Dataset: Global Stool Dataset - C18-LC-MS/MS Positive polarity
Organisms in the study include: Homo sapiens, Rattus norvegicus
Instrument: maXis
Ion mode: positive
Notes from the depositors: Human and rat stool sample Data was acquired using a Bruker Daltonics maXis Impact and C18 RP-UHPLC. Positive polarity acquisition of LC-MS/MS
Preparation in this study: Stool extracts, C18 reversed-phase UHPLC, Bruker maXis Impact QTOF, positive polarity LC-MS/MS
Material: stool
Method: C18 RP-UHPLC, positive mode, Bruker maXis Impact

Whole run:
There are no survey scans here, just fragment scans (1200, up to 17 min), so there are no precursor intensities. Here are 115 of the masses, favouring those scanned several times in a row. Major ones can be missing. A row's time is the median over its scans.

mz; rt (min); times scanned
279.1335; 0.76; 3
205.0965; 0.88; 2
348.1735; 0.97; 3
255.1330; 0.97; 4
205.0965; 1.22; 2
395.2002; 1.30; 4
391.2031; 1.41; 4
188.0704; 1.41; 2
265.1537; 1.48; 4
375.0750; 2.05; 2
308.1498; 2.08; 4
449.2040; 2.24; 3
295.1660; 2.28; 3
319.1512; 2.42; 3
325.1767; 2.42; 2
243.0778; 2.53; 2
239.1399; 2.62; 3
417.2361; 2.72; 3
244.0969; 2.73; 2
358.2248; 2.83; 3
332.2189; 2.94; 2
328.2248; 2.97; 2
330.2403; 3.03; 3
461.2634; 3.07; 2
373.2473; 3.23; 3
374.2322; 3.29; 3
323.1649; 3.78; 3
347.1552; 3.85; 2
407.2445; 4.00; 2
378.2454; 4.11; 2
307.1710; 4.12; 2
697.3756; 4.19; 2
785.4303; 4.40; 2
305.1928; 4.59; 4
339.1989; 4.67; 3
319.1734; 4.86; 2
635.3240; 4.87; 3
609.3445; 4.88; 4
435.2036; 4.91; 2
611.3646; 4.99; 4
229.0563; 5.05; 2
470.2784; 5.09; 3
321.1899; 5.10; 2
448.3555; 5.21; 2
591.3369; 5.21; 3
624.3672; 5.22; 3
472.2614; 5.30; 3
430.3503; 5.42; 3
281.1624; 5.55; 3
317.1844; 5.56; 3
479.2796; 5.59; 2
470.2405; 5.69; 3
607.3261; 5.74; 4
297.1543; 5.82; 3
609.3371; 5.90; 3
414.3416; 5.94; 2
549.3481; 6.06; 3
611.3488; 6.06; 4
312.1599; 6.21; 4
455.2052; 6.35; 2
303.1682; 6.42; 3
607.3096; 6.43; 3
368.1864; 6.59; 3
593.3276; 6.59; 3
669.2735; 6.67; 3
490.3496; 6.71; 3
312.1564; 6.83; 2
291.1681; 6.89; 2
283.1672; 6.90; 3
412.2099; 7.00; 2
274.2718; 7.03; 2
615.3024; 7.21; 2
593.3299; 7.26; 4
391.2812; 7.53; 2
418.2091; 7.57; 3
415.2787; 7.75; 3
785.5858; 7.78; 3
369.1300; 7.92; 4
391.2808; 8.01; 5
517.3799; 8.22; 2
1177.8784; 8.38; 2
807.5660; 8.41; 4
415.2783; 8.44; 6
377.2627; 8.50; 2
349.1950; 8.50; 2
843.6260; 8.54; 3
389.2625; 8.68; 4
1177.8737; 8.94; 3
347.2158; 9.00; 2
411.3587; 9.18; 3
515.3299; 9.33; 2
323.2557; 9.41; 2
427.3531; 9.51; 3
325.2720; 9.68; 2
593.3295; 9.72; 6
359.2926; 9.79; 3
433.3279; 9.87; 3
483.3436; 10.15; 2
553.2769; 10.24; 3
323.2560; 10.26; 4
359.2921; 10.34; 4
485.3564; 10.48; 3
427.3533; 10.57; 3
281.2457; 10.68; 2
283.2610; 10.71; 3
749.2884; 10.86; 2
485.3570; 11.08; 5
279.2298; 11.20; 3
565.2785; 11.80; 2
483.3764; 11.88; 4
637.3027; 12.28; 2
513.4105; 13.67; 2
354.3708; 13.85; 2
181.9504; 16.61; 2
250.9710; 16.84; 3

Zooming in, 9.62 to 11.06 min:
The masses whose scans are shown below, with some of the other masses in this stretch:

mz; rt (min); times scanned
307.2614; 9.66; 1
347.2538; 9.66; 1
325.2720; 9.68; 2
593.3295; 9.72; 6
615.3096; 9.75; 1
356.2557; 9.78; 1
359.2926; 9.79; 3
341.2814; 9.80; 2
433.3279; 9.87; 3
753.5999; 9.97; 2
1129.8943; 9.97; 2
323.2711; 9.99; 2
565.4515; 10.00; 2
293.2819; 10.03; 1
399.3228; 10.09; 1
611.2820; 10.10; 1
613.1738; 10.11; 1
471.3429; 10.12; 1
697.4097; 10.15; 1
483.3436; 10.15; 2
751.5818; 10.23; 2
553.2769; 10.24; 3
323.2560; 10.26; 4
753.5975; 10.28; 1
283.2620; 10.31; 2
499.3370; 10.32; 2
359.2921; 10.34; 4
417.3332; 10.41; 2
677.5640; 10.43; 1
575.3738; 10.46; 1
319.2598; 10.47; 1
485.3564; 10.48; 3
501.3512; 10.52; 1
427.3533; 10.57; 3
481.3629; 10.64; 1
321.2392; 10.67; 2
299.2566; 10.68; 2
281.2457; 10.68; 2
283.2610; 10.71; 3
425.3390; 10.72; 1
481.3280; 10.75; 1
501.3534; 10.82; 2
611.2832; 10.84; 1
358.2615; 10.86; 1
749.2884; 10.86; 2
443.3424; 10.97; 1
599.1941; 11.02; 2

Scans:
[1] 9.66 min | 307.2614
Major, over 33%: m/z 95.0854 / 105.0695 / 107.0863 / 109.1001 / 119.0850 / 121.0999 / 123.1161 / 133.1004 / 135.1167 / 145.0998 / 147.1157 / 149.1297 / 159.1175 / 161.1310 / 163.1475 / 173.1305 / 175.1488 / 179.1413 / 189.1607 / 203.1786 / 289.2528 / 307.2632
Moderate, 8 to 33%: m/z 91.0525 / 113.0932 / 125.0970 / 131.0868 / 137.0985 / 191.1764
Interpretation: Composition C20H35O2+; not identified further. Estimated probability 1.00.
Peak formulas, by exact mass: 307.2632 C20H35O2+ (precursor); 203.1786 C15H23+ (C5H12O2 lost); 179.1413 C12H19O+ (C8H16O lost); 163.1475 C12H19+ (C8H16O2 lost); 161.1310 C12H17+ (C8H18O2 lost); 147.1157 C11H15+ (C9H20O2 lost); 145.0998 C11H13+; 135.1167 C10H15+ (C10H20O2 lost); 133.1004 C10H13+ (C10H22O2 lost); 123.1161 C9H15+ (C11H20O2 lost); 121.0999 C9H13+ (C11H22O2 lost); 119.0850 C9H11+ (C11H24O2 lost); 109.1001 C8H13+ (C12H22O2 lost); 105.0695 C8H9+; 95.0854 C7H11+

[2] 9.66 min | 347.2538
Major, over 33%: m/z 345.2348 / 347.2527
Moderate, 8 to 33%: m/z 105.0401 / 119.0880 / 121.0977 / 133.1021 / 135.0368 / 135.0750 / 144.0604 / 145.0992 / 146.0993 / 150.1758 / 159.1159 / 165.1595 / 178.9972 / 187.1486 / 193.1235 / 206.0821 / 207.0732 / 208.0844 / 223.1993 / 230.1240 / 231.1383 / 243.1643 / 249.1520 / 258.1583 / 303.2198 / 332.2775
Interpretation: Ion formula probably C20H36NaO3+. Another ion of the same compound would help confirm this. Much of the strong signal is not assigned to this ion.

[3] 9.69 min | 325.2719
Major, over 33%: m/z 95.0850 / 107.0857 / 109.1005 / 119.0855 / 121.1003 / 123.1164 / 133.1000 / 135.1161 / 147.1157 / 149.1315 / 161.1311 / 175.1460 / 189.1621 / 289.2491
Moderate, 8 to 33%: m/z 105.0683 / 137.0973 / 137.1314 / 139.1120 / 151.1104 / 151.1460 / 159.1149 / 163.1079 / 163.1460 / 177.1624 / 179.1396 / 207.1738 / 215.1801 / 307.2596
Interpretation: Composition C20H37O3+; not identified further. Estimated probability 0.92.
Peak formulas, by exact mass: 307.2596 C20H35O2+ (H2O lost); 289.2491 C20H33O+ (2 H2O lost); 207.1738 C14H23O+ (C6H14O2 lost); 177.1624 C13H21+ (C7H16O3 lost); 175.1460 C13H19+; 163.1460 C12H19+ (C8H18O3 lost); 161.1311 C12H17+; 159.1149 C12H15+; 151.1460 C11H19+ (C9H18O3 lost); 151.1104 C10H15O+ (C10H22O2 lost); 149.1315 C11H17+ (C9H20O3 lost); 147.1157 C11H15+; 137.1314 C10H17+ (C10H20O3 lost); 135.1161 C10H15+ (C10H22O3 lost); 133.1000 C10H13+; 123.1164 C9H15+; 121.1003 C9H13+; 119.0855 C9H11+; 109.1005 C8H13+; 105.0683 C8H9+; 95.0850 C7H11+

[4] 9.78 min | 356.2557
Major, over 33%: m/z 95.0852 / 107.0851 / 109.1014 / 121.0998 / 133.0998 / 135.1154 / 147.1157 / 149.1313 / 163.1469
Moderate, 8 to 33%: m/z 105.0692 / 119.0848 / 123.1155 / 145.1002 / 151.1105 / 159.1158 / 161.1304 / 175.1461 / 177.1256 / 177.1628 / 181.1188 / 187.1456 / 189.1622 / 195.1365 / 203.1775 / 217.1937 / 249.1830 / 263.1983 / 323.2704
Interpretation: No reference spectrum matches. Candidate ion formulas, none certain: C23H34NO2+ 0.77. Top candidate: [M+H]+ of C23H33NO2. If C23H34NO2+: fragments: 263.1983 C17H27O2+, 249.1830 C16H25O2+, 217.1937 C16H25+, 203.1775 C15H23+, 195.1365 C12H19O2+, 189.1622 C14H21+, 187.1456 C14H19+, 177.1628 C13H21+, 177.1256 C12H17O+, 175.1461 C13H19+, 163.1469 C12H19+, 161.1304 C12H17+, 159.1158 C12H15+, 151.1105 C10H15O+, 149.1313 C11H17+, 147.1157 C11H15+, 145.1002 C11H13+, 135.1154 C10H15+, 133.0998 C10H13+, 123.1155 C9H15+, 121.0998 C9H13+, 119.0848 C9H11+, 109.1014 C8H13+, 107.0851 C8H11+, 105.0692 C8H9+, 95.0852 C7H11+.

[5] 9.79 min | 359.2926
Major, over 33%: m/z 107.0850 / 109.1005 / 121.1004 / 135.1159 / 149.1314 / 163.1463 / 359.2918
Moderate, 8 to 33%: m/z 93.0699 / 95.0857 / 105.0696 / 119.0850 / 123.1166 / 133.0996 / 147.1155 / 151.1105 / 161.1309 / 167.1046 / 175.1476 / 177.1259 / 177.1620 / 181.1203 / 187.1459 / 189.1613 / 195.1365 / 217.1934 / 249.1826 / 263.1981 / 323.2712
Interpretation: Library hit: Lithocholic acid; C24H40O3; [M+H-H2O]+; CC(CCC(=O)O)C1CCC2C3CCC4CC(O)CCC4(C)C3CCC12C. (Lipids and lipid-like molecules > Steroids and steroid derivatives).
Peak formulas, by exact mass: 359.2918 C24H39O2+ (precursor); 323.2712 C24H35+ (2 H2O lost); 263.1981 C17H27O2+ (C7H12 lost); 249.1826 C16H25O2+ (C8H14 lost); 217.1934 C16H25+ (C8H14O2 lost); 195.1365 C12H19O2+ (C12H20 lost); 189.1613 C14H21+ (C10H18O2 lost); 187.1459 C14H19+ (C10H20O2 lost); 181.1203 C11H17O2+ (C13H22 lost); 177.1620 C13H21+ (C11H18O2 lost); 177.1259 C12H17O+ (C12H22O lost); 175.1476 C13H19+ (C11H20O2 lost); 167.1046 C10H15O2+ (C14H24 lost); 163.1463 C12H19+ (C12H20O2 lost); 161.1309 C12H17+ (C12H22O2 lost); 151.1105 C10H15O+; 149.1314 C11H17+; 147.1155 C11H15+; 135.1159 C10H15+; 133.0996 C10H13+; 123.1166 C9H15+; 121.1004 C9H13+; 119.0850 C9H11+; 109.1005 C8H13+; 107.0850 C8H11+; 105.0696 C8H9+; 95.0857 C7H11+

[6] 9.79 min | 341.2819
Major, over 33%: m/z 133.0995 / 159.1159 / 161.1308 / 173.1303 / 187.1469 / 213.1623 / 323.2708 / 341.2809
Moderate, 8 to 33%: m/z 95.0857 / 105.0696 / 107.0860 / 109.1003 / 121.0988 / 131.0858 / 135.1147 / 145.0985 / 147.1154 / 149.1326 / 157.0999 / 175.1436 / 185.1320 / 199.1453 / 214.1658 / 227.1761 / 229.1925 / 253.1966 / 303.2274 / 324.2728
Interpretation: Comes out with scan 5, and the two masses fit one molecule, C24H40O3, as [M+H-H2O]+ there and [M+H-2H2O]+ here. The ion is then C24H37O+.
Possible structures (probability): CC(CCC=O)C1CCC2C3C(O)CC4CCCCC4(C)C3CC(O)C12C as [M+H-2H2O]+, p=0.06; CC(CCC=O)C1CCC2C3CCC4CC(=O)CCC4(C)C3CCC12C as [M+H-H2O]+, p=0.05; Lithocholic acid, CC(CCC(=O)O)C1CCC2C3CCC4CC(O)CCC4(C)C3CCC12C as [M+H-2H2O]+, p=0.04; CC(CCC=O)C1CCC2C3CC(O)C4CC(O)CCC4(C)C3CCC12C as [M+H-2H2O]+, p=0.03; not listed, p=0.82
Peak formulas, by exact mass: 341.2809 C24H37O+ (precursor); 323.2708 C24H35+ (H2O lost); 229.1925 C17H25+ (C7H12O lost); 213.1623 C16H21+ (C8H16O lost); 187.1469 C14H19+ (C10H18O lost); 185.1320 C14H17+ (C10H20O lost); 173.1303 C13H17+ (C11H20O lost); 161.1308 C12H17+ (C12H20O lost); 159.1159 C12H15+ (C12H22O lost); 157.0999 C12H13+ (C12H24O lost); 147.1154 C11H15+ (C13H22O lost); 133.0995 C10H13+; 109.1003 C8H13+; 105.0696 C8H9+; 95.0857 C7H11+

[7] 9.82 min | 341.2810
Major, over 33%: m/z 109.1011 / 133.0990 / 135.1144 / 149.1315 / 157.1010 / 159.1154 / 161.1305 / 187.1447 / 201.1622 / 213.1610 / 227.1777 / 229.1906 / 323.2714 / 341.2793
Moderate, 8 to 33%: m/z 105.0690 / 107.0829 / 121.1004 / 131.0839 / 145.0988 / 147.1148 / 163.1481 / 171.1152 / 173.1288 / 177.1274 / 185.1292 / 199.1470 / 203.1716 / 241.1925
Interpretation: Comes out with scan 5, and together they fit one molecule, C24H40O3, as [M+H-H2O]+ there and [M+H-2H2O]+ here. That would make the ion C24H37O+.
Peak formulas, by exact mass: 341.2793 C24H37O+ (precursor); 323.2714 C24H35+ (H2O lost); 241.1925 C18H25+ (C6H12O lost); 227.1777 C17H23+ (C7H14O lost); 213.1610 C16H21+ (C8H16O lost); 201.1622 C15H21+ (C9H16O lost); 199.1470 C15H19+ (C9H18O lost); 171.1152 C13H15+ (C11H22O lost); 161.1305 C12H17+ (C12H20O lost); 159.1154 C12H15+ (C12H22O lost); 157.1010 C12H13+ (C12H24O lost); 149.1315 C11H17+ (C13H20O lost); 147.1148 C11H15+ (C13H22O lost); 131.0839 C10H11+; 121.1004 C9H13+; 109.1011 C8H13+; 105.0690 C8H9+

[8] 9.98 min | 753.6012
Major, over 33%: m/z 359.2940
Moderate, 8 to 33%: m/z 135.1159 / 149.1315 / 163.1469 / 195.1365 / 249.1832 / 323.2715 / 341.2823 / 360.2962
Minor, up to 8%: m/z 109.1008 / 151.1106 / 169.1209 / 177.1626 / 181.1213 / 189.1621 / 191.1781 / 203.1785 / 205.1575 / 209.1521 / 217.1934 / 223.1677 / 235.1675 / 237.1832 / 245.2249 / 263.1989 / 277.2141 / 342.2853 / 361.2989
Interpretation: Composition C48H81O6+; not identified further.

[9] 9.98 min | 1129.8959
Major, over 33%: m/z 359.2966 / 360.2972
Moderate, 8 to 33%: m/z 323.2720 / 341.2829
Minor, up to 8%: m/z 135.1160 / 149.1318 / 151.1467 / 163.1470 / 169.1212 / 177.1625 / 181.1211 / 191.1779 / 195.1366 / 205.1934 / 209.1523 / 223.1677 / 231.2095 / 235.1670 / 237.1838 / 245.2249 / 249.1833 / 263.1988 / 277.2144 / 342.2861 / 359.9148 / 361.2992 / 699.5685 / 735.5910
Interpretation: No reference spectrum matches. Formula: undetermined. Small ions: 163.1470 C12H19+, 149.1318 C11H17+.

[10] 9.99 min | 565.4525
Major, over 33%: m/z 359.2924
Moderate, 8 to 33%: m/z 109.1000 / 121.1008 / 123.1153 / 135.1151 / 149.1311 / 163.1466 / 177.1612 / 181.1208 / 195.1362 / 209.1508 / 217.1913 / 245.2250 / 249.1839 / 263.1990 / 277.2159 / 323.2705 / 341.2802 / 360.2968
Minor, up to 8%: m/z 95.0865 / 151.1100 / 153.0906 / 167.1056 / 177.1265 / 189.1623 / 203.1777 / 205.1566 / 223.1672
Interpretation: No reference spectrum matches. Formula: undetermined. Small ions: 163.1466 C12H19+, 153.0906 C9H13O2+, 149.1311 C11H17+, 135.1151 C10H15+, 123.1153 C9H15+, 121.1008 C9H13+, 109.1000 C8H13+.

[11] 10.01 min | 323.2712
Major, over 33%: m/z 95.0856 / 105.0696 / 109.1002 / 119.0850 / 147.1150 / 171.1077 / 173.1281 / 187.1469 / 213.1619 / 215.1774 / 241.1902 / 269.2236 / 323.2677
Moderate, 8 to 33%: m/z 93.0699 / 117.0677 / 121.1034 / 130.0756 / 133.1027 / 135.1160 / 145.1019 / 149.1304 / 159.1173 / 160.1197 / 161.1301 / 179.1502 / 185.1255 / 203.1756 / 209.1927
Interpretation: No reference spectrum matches. Candidate ion formulas, none certain: C24H35+ 0.47. Small ions: 147.1150 C11H15+, 135.1160 C10H15+, 119.0850 C9H11+, 109.1002 C8H13+, 105.0696 C8H9+, 95.0856 C7H11+, 93.0699 C7H9+.

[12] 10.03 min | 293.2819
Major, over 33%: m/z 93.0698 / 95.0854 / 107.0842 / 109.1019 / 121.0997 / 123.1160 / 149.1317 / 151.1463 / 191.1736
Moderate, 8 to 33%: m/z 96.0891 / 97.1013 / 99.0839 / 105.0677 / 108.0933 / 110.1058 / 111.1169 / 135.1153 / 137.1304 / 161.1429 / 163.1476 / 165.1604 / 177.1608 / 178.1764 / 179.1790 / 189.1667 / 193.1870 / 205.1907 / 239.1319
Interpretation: Composition C20H37O+; not identified further. Estimated probability 0.98.
Peak formulas, by exact mass: 179.1790 C13H23+ (C7H14O lost); 163.1476 C12H19+ (C8H18O lost); 151.1463 C11H19+ (C9H18O lost); 149.1317 C11H17+ (C9H20O lost); 137.1304 C10H17+ (C10H20O lost); 135.1153 C10H15+ (C10H22O lost); 123.1160 C9H15+ (C11H22O lost); 121.0997 C9H13+ (C11H24O lost); 111.1169 C8H15+ (C12H22O lost); 107.0842 C8H11+ (C12H26O lost); 97.1013 C7H13+ (C13H24O lost); 95.0854 C7H11+ (C13H26O lost); 93.0698 C7H9+

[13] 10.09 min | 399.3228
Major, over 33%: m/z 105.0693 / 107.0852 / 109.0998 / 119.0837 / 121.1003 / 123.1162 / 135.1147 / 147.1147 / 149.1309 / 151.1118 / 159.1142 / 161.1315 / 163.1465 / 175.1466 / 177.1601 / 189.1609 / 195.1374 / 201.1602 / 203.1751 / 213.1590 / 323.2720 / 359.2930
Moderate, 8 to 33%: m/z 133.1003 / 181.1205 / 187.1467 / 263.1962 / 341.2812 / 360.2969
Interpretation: Composition C27H43O2+; not identified further. Estimated probability 1.00. Likely class: Steroids and steroid derivatives.
Peak formulas, by exact mass: 359.2930 C24H39O2+ (C3H4 lost); 341.2812 C24H37O+ (C3H6O lost); 323.2720 C24H35+ (C3H8O2 lost); 195.1374 C12H19O2+; 187.1467 C14H19+; 181.1205 C11H17O2+; 175.1466 C13H19+; 163.1465 C12H19+; 161.1315 C12H17+; 149.1309 C11H17+; 133.1003 C10H13+; 123.1162 C9H15+; 121.1003 C9H13+; 119.0837 C9H11+; 109.0998 C8H13+; 107.0852 C8H11+; 105.0693 C8H9+

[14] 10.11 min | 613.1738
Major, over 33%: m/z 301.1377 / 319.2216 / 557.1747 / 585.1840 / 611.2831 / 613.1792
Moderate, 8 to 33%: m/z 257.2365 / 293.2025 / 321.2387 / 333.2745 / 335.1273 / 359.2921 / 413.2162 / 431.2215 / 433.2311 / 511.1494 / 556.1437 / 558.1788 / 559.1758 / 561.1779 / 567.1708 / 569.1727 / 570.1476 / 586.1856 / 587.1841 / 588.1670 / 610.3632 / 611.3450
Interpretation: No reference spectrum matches. Formula: undetermined. Neutral losses: CH2O2 to 567.1708.

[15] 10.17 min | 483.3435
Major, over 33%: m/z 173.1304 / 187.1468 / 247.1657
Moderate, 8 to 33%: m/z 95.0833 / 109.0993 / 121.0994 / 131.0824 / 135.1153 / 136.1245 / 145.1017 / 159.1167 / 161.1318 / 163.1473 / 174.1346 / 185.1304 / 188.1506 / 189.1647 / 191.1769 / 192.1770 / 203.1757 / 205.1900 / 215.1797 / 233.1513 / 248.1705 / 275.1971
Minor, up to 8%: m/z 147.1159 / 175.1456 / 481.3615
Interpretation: Composition C31H47O4+; not identified further. Estimated probability 1.00. Likely class: Prenol lipids.
Peak formulas, by exact mass: 275.1971 C18H27O2+; 233.1513 C15H21O2+; 191.1769 C14H23+; 187.1468 C14H19+; 185.1304 C14H17+; 173.1304 C13H17+; 163.1473 C12H19+; 161.1318 C12H17+; 147.1159 C11H15+; 135.1153 C10H15+; 121.0994 C9H13+; 109.0993 C8H13+

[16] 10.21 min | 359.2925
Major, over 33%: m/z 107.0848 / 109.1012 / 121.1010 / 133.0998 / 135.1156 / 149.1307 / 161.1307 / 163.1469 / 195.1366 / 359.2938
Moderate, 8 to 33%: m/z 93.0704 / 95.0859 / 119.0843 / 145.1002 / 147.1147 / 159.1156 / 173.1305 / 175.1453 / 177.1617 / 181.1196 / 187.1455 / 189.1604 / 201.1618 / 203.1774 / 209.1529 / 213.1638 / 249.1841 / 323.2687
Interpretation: Tentatively Lithocholic acid, CC(CCC(=O)O)C1CCC2C3CCC4CC(O)CCC4(C)C3CCC12C or a related isomer (C24H40O3, [M+H-H2O]+). Estimated probability 0.54. Likely class: Steroids and steroid derivatives.
Possible structures for C24H40O3 [M+H-H2O]+ (probability): Lithocholic acid, CC(CCC(=O)O)C1CCC2C3CCC4CC(O)CCC4(C)C3CCC12C, p=0.42; CC(CCC(=O)O)C1CCC2C3CCC4CCCC(O)C4(C)C3CCC12C, p=0.04; CC(CCC1CCC2C3CCC4CC(O)CCC4(C)C3CCC12C)C(=O)O, p=0.03; not listed, p=0.51
Peak formulas, by exact mass: 359.2938 C24H39O2+ (precursor); 249.1841 C16H25O2+ (C8H14 lost); 209.1529 C13H21O2+ (C11H18 lost); 203.1774 C15H23+ (C9H16O2 lost); 201.1618 C15H21+ (C9H18O2 lost); 195.1366 C12H19O2+ (C12H20 lost); 187.1455 C14H19+ (C10H20O2 lost); 177.1617 C13H21+ (C11H18O2 lost); 173.1305 C13H17+ (C11H22O2 lost); 163.1469 C12H19+ (C12H20O2 lost); 161.1307 C12H17+ (C12H22O2 lost); 159.1156 C12H15+; 149.1307 C11H17+; 147.1147 C11H15+; 145.1002 C11H13+; 135.1156 C10H15+; 133.0998 C10H13+; 121.1010 C9H13+; 119.0843 C9H11+; 109.1012 C8H13+; 107.0848 C8H11+

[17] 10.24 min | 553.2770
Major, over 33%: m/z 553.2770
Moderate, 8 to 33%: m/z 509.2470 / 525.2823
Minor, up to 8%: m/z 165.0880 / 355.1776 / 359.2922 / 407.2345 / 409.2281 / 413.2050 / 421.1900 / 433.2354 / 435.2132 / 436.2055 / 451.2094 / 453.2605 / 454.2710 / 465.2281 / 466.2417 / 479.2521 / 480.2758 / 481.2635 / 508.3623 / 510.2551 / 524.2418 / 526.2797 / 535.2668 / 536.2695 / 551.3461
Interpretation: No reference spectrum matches. Formula: undetermined. Neutral losses: H2O to 535.2668, CO to 525.2823.

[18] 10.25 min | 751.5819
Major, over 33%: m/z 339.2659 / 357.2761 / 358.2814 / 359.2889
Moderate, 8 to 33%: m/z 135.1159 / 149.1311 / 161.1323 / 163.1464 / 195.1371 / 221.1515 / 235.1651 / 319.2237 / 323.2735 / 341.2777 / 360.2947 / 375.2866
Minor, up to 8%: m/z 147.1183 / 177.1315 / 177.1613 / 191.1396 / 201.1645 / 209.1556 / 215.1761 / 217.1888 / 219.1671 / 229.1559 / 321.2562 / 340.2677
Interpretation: Ion formula probably C48H79O6+. Estimated probability 0.82. Likely class: Steroids and steroid derivatives.
Peak formulas, by exact mass: 375.2866 C24H39O3+; 357.2761 C24H37O2+; 339.2659 C24H35O+; 321.2562 C24H33+; 319.2237 C20H31O3+; 229.1559 C16H21O+; 221.1515 C14H21O2+; 195.1371 C12H19O2+; 163.1464 C12H19+; 161.1323 C12H17+; 149.1311 C11H17+; 135.1159 C10H15+

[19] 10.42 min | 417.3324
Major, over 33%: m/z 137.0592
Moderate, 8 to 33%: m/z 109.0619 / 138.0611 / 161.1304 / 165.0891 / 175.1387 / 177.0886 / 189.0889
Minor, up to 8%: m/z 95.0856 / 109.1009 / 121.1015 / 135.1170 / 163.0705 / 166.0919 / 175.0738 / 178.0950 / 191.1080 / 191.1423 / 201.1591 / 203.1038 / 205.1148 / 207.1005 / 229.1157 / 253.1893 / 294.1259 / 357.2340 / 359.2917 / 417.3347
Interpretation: Composition C27H45O3+; not identified further. Estimated probability 0.93.
Possible structures for C27H46O4 [M+H-H2O]+ (probability): [16]-Gingerol, CCCCCCCCCCCCCCCC(O)CC(=O)CCc1ccc(O)c(OC)c1, p=0.21; not listed, p=0.79
Peak formulas, by exact mass: 417.3347 C27H45O3+ (precursor); 359.2917 C24H39O2+ (C3H6O lost); 207.1005 C12H15O3+; 189.0889 C12H13O2+; 177.0886 C11H13O2+; 175.0738 C11H11O2+; 165.0891 C10H13O2+; 161.1304 C12H17+; 137.0592 C8H9O2+; 109.1009 C8H13+; 95.0856 C7H11+

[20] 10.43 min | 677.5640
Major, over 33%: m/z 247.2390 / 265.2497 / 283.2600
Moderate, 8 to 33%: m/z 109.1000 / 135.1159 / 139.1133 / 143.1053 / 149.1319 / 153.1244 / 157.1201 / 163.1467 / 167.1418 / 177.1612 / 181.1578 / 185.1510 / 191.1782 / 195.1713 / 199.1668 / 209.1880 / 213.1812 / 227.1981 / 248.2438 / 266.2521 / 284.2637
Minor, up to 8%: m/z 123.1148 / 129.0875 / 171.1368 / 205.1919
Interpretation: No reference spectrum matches. Formula: undetermined. Small ions: 163.1467 C12H19+, 149.1319 C11H17+, 135.1159 C10H15+, 109.1000 C8H13+.

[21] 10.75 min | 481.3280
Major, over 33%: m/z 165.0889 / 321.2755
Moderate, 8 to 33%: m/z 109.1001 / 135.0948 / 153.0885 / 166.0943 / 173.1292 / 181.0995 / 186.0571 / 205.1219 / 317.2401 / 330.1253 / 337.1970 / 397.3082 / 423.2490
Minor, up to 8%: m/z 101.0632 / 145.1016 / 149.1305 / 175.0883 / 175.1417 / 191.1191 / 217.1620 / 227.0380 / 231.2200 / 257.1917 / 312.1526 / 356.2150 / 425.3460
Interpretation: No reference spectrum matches. Formula: undetermined. Small ions: 149.1305 C11H17+, 109.1001 C8H13+.

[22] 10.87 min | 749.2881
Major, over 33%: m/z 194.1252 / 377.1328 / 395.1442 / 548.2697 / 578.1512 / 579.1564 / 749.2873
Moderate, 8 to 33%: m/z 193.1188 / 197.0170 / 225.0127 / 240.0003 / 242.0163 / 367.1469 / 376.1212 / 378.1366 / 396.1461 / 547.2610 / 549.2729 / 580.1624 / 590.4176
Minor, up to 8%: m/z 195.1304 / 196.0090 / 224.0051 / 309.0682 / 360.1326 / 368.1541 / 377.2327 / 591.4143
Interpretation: Tentatively CC(=CCOc1c2c(cc3occc13)OC1(C=C2)OC(CCC(C)=CCOc2c3ccoc3cc3oc(=O)ccc23)C(C)(C)O1)CCC(O)C(C)(C)O or a related isomer (C42H46O11, [M+Na]+). Estimated probability 0.51. Likely class: Coumarins and derivatives.
Possible structures for C42H46O11 [M+Na]+ (probability): CC(=CCOc1c2c(cc3occc13)OC1(C=C2)OC(CCC(C)=CCOc2c3ccoc3cc3oc(=O)ccc23)C(C)(C)O1)CCC(O)C(C)(C)O, p=0.37; Paradisin A, CC(=CCOc1c2ccoc2cc2oc(=O)ccc12)CCC(OC(C)(C)C(O)CCC(C)=CCOc1c2ccoc2cc2oc(=O)ccc12)C(C)(C)O, p=0.19; CC(=CCOc1c2c(cc3ccoc13)OC1(C=C2)OC(CCC(C)=CCOc2c3ccoc3cc3oc(=O)ccc23)C(C)(C)O1)CCC(O)C(C)(C)O, p=0.04; not listed, p=0.40
Peak formulas, by exact mass: 749.2873 C42H46NaO11+ (precursor); 579.1564 C32H28NaO9+ (C10H18O2 lost); 578.1512 C32H27NaO9+•; 377.1328 C21H22NaO5+; 225.0127 C11H6NaO4+; 193.1188 C10H18NaO2+

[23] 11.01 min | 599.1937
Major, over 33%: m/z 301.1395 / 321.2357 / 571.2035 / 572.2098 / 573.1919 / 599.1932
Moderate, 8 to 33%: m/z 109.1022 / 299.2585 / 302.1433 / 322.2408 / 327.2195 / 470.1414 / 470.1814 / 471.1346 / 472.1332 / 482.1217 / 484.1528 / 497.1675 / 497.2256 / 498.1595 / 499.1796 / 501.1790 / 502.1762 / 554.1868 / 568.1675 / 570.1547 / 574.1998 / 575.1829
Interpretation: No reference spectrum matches. Formula: undetermined.

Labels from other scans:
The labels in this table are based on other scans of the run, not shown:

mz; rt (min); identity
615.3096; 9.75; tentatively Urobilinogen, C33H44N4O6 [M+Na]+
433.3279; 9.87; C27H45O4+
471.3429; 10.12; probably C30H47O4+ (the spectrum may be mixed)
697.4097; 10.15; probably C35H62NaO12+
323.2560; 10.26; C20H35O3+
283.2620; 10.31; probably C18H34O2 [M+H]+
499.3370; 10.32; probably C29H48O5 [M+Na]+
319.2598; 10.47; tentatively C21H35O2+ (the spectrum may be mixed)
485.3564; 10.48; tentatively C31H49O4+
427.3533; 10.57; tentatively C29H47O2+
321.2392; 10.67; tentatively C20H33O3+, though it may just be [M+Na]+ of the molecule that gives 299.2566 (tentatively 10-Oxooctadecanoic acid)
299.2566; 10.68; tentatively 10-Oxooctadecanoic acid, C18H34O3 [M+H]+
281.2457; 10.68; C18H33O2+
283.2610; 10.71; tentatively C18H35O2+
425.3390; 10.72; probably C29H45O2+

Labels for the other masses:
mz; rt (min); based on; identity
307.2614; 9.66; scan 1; C20H35O2+
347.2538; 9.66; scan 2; tentatively C20H36NaO3+ (the spectrum may be mixed)
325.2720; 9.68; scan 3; C20H37O3+
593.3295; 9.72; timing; probably [M+H]+ of the molecule that gives 615.3096 (tentatively Urobilinogen)
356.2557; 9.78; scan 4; unknown
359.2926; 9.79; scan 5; putatively Lithocholic acid, C24H40O3 [M+H-H2O]+
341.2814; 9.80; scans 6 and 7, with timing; probably [M+H-2H2O]+ of the molecule that gives 359.2926 (putatively Lithocholic acid)
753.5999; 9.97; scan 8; probably C48H81O6+
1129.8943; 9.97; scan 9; unknown
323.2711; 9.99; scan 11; unknown
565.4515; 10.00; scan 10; unknown
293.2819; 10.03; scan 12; C20H37O+
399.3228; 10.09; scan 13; C27H43O2+
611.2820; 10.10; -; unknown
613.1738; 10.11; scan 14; unknown
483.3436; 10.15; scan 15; C31H47O4+
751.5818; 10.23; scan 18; tentatively C48H79O6+
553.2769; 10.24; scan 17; unknown
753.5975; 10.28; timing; probably [2M+H]+ of the molecule that gives 359.2921 (tentatively Lithocholic acid or an isomer)
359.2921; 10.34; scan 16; tentatively Lithocholic acid or an isomer, C24H40O3 [M+H-H2O]+
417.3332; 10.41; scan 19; C27H45O3+
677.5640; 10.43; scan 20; unknown
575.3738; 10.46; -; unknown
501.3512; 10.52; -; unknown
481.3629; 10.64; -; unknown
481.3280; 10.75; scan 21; unknown
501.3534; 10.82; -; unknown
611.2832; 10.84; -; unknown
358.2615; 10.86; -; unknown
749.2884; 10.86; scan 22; tentatively CC(=CCOc1c2c(cc3occc13)OC1(C=C2)OC(CCC(C)=CCOc2c3ccoc3cc3oc(=O)ccc23)C(C)(C)O1)CCC(O)C(C)(C)O or an isomer, C42H46O11 [M+Na]+
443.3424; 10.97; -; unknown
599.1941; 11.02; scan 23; unknown

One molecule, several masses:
- At 9.75 min, 2 masses probably come from one molecule, tentatively Urobilinogen (C33H44N4O6): 615.3096 [M+Na]+ and 593.3295 [M+H]+.
- At 9.79 min, 2 masses probably come from one molecule, putatively Lithocholic acid (C24H40O3): 359.2926 [M+H-H2O]+ and 341.2814 [M+H-2H2O]+.
- At 10.34 min, 2 masses probably come from one molecule, tentatively Lithocholic acid or an isomer (C24H40O3): 359.2921 [M+H-H2O]+ and 753.5975 [2M+H]+.